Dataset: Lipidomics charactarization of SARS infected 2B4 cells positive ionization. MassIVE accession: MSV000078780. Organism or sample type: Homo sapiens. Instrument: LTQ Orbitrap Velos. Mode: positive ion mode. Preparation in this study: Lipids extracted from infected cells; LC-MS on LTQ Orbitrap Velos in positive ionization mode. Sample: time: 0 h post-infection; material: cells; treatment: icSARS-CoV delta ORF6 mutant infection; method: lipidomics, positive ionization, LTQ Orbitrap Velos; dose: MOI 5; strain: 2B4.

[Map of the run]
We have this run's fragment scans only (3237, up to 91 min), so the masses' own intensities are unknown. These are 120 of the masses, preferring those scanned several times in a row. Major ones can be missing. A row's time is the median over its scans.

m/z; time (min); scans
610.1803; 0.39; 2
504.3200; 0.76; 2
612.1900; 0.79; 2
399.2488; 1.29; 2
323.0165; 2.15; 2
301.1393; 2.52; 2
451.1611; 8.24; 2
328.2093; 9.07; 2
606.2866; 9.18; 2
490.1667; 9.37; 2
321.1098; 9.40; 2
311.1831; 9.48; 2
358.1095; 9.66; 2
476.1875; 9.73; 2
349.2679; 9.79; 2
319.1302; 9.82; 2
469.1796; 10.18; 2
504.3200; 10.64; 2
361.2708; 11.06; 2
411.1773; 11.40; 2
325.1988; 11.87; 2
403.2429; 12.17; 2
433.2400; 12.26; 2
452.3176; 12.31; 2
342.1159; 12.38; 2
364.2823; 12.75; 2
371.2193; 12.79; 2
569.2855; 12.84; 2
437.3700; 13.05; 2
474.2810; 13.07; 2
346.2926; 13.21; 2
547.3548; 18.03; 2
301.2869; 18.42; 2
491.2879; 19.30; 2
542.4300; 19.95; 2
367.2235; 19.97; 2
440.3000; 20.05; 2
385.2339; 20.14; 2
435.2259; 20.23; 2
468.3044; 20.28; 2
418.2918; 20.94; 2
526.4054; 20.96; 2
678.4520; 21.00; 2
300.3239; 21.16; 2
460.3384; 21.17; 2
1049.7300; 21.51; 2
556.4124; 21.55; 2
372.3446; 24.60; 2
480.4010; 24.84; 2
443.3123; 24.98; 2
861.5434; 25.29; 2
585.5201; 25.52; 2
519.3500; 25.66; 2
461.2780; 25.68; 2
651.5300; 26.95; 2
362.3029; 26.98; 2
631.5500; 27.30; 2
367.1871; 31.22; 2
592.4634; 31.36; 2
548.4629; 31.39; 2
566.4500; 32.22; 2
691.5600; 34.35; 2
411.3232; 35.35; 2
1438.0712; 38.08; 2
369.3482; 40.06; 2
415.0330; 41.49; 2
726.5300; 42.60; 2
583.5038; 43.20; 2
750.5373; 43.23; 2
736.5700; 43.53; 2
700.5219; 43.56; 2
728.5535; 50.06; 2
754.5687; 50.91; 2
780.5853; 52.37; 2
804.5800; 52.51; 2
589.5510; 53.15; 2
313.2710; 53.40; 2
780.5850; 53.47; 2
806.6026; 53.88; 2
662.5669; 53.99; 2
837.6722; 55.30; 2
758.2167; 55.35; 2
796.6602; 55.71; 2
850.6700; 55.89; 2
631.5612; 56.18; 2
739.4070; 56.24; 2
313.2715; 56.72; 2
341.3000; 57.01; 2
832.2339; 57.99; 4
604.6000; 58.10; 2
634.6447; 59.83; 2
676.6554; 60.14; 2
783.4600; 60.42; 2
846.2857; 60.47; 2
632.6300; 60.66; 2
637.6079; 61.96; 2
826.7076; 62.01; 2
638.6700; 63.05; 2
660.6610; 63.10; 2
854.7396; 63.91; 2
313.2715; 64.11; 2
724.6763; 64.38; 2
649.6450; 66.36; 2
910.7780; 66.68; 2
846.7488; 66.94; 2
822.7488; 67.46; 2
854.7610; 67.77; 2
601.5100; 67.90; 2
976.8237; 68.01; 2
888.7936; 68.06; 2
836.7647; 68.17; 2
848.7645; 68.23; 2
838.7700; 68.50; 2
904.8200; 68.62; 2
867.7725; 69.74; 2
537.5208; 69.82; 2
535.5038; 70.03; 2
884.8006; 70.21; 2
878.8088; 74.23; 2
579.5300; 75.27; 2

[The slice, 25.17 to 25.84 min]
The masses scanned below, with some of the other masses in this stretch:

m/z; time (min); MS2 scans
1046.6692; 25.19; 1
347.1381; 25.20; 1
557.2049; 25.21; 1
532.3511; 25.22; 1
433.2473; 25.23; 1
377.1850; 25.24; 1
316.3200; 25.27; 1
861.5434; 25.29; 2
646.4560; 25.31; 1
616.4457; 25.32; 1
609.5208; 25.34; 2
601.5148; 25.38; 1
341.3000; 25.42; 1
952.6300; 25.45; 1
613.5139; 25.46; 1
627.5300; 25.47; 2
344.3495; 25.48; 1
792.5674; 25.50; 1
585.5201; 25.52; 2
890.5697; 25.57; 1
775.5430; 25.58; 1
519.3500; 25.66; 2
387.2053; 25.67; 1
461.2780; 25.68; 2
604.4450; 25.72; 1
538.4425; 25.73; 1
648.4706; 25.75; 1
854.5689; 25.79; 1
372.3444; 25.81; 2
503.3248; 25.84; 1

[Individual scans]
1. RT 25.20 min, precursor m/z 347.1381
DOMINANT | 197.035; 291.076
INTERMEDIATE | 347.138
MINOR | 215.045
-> Losses from the precursor: C4H8 to 291.076. Formula candidates: C19H24O4P+, score 0.77; C20H24ClO3+, score 0.15. The first would be C19H23O4P as [M+H]+. If C19H24O4P+: fragments: 291.076 C15H16O4P+, 215.045 C9H12O4P+, 197.035 C9H10O3P+.

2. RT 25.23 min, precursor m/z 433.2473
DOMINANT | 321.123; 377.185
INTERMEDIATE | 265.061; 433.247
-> Likely formula C25H37O4P ([M+H]+, ion C25H38O4P+).
Assigned peaks:
265.061 C13H14O4P+
321.123 C17H22O4P+
377.185 C21H30O4P+
433.247 C25H38O4P+ (precursor)

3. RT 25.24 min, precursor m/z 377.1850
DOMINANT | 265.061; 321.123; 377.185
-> Tentative composition C21H30O4P+. Class: Organic phosphoric acids and derivatives.
Ranked candidates for C21H29O4P [M+H]+:
bis(4-tert-butylphenyl) methyl phosphate, COP(=O)(Oc1ccc(C(C)(C)C)cc1)Oc1ccc(C(C)(C)C)cc1, p=21%
bis(2-tert-butylphenyl) methyl phosphate, COP(=O)(Oc1ccccc1C(C)(C)C)Oc1ccccc1C(C)(C)C, p=4%
none of these, p=75%
Assigned peaks:
265.061 C13H14O4P+
321.123 C17H22O4P+
377.185 C21H30O4P+ (precursor)

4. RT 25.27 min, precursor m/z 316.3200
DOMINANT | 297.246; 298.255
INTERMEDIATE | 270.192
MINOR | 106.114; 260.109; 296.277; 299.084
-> Tentative composition C19H42NO2+. A better scan would help confirm this.

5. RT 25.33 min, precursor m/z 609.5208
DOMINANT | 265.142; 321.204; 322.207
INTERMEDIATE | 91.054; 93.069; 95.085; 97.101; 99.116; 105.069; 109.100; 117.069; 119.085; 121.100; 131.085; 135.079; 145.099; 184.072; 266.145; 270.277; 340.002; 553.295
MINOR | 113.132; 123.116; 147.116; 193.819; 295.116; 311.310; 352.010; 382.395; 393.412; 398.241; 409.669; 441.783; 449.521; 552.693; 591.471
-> Low-mass fragments fit 147.116 C11H15+, 131.085 C10H11+, 123.116 C9H15+, 121.100 C9H13+, 119.085 C9H11+, 117.069 C9H9+, 113.132 C8H17+, 109.100 C8H13+, 105.069 C8H9+, 99.116 C7H15+, 97.101 C7H13+, 95.085 C7H11+, 93.069 C7H9+, 91.054 C7H7+. Possible markers: 91.054 (benzyl or tropylium).

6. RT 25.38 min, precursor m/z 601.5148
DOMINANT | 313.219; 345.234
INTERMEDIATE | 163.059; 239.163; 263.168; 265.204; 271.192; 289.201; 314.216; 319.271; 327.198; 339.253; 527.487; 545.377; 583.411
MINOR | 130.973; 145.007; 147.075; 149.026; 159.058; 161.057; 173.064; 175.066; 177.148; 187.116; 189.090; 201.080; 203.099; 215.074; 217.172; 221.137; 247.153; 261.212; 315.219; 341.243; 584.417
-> The ion is C39H69O4+. A better scan would help confirm this. Some main peaks are unassigned, so the spectrum may be mixed.

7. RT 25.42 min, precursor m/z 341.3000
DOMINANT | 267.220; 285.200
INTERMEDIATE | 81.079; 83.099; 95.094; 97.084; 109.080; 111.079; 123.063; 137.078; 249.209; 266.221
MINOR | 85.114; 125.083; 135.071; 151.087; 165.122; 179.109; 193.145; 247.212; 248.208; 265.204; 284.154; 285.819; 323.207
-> Low-mass fragments fit 111.079 C7H11O+.

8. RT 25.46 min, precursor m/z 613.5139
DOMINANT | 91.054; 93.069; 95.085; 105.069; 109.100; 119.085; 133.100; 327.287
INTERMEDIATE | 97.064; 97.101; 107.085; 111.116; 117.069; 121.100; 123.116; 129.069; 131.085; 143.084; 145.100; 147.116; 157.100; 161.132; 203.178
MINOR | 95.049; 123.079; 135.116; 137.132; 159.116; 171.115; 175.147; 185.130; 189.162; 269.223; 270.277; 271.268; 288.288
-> Tentative composition C40H69O4+.
Assigned peaks:
91.054 C7H7+
93.069 C7H9+
95.085 C7H11+
97.064 C6H9O+
97.101 C7H13+
105.069 C8H9+
107.085 C8H11+
109.100 C8H13+
111.116 C8H15+
117.069 C9H9+
119.085 C9H11+
121.100 C9H13+
123.079 C8H11O+
123.116 C9H15+
129.069 C10H9+
131.085 C10H11+
133.100 C10H13+
135.116 C10H15+
137.132 C10H17+
143.084 C11H11+
145.100 C11H13+
147.116 C11H15+
157.100 C12H13+
159.116 C12H15+
161.132 C12H17+
171.115 C13H15+
175.147 C13H19+
185.130 C14H17+
189.162 C14H21+
203.178 C15H23+
327.287 C20H39O3+

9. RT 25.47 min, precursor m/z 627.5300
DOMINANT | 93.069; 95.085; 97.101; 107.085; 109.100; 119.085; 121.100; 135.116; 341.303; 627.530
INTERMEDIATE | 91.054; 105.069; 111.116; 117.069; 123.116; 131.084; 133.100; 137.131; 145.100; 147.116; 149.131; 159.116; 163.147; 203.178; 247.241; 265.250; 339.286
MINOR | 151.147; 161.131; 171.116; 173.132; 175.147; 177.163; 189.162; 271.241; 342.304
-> Likely formula C41H72O5 ([M+H-H2O]+, ion C41H71O4+). Class: Glycerolipids.
Assigned peaks:
91.054 C7H7+
93.069 C7H9+
95.085 C7H11+
97.101 C7H13+
105.069 C8H9+
107.085 C8H11+
109.100 C8H13+
111.116 C8H15+
117.069 C9H9+
119.085 C9H11+
121.100 C9H13+
123.116 C9H15+
131.084 C10H11+
133.100 C10H13+
135.116 C10H15+
137.131 C10H17+
145.100 C11H13+
147.116 C11H15+
149.131 C11H17+
151.147 C11H19+
159.116 C12H15+
161.131 C12H17+
163.147 C12H19+
171.116 C13H15+
173.132 C13H17+
175.147 C13H19+
177.163 C13H21+
189.162 C14H21+
203.178 C15H23+
247.241 C18H31+
265.250 C18H33O+
271.241 C20H31+
339.286 C21H39O3+
341.303 C21H41O3+
627.530 C41H71O4+ (precursor)

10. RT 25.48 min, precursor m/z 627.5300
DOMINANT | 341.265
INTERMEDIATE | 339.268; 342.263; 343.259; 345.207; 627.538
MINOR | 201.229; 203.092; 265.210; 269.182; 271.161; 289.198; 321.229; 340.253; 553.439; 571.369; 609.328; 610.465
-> Likely formula C41H72O5 ([M+H-H2O]+, ion C41H71O4+). Class: Glycerolipids. A better scan would help confirm this.
Assigned peaks:
341.265 C20H37O4+

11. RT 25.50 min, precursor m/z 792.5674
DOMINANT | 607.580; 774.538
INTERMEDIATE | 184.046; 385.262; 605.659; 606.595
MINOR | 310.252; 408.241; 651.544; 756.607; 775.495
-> Tentative composition C42H83NO10P+.
Assigned peaks:
310.252 C22H32N+
651.544 C40H76O4P+
774.538 C42H79O10P+•

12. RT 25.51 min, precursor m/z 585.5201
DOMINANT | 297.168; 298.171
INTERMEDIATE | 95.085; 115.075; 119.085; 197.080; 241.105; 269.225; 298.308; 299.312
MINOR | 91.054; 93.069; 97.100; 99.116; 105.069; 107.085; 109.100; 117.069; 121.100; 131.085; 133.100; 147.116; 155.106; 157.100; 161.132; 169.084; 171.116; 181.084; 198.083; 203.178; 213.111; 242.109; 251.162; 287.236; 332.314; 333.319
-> Low-mass fragments fit 155.106 C9H15O2+, 147.116 C11H15+, 133.100 C10H13+, 131.085 C10H11+, 121.100 C9H13+, 119.085 C9H11+, 117.069 C9H9+, 115.075 C6H11O2+, 109.100 C8H13+, 107.085 C8H11+, 105.069 C8H9+, 99.116 C7H15+, 97.100 C7H13+, 95.085 C7H11+, 93.069 C7H9+, 91.054 C7H7+.

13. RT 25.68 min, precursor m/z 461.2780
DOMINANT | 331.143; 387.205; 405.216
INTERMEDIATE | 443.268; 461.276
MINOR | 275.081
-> Losses from the precursor: H2O to 443.268, C4H8 to 405.216. Formula candidates: C27H42O4P+, score 0.59. The first would be C27H41O4P as [M+H]+. If C27H42O4P+: fragment formulas: 443.268 C27H40O3P+, 405.216 C23H34O4P+, 387.205 C23H32O3P+, 331.143 C19H24O3P+, 275.081 C15H16O3P+.

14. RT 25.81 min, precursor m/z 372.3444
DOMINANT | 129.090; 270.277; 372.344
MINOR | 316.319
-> Tentative composition C22H46NO3+.
Assigned peaks:
129.090 C7H13O2+
270.277 C17H36NO+
372.344 C22H46NO3+ (precursor)

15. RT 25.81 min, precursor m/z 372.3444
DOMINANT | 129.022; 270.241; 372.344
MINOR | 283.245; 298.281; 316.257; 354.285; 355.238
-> Tentative composition C22H46NO3+. A better scan would help confirm this.
Assigned peaks:
270.241 C16H32NO2+
372.344 C22H46NO3+ (precursor)

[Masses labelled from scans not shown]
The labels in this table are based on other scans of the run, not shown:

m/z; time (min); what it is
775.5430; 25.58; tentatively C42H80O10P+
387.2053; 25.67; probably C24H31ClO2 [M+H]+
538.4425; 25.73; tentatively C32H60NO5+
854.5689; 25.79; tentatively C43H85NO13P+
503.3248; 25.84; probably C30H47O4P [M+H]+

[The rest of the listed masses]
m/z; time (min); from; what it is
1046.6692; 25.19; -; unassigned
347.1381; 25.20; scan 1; unassigned
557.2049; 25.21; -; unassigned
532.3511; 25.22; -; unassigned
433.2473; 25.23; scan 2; probably C25H37O4P [M+H]+
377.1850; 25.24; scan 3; tentatively C21H30O4P+
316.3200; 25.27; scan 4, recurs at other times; tentatively C19H42NO2+ (perhaps background, or a peak's tail)
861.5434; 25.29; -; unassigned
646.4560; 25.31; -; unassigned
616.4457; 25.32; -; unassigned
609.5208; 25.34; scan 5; unassigned
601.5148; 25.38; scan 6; probably C39H69O4+ (the spectrum may be mixed)
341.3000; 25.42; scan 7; unassigned
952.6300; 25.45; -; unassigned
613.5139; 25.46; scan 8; tentatively C40H69O4+
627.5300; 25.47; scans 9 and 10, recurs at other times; probably C41H72O5 [M+H-H2O]+ (perhaps background, or a peak's tail)
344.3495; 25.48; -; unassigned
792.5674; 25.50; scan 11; tentatively C42H83NO10P+
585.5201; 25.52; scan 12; unassigned
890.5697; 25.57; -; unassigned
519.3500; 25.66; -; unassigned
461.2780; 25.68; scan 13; unassigned
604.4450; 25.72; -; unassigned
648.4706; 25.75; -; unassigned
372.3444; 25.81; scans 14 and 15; tentatively C22H46NO3+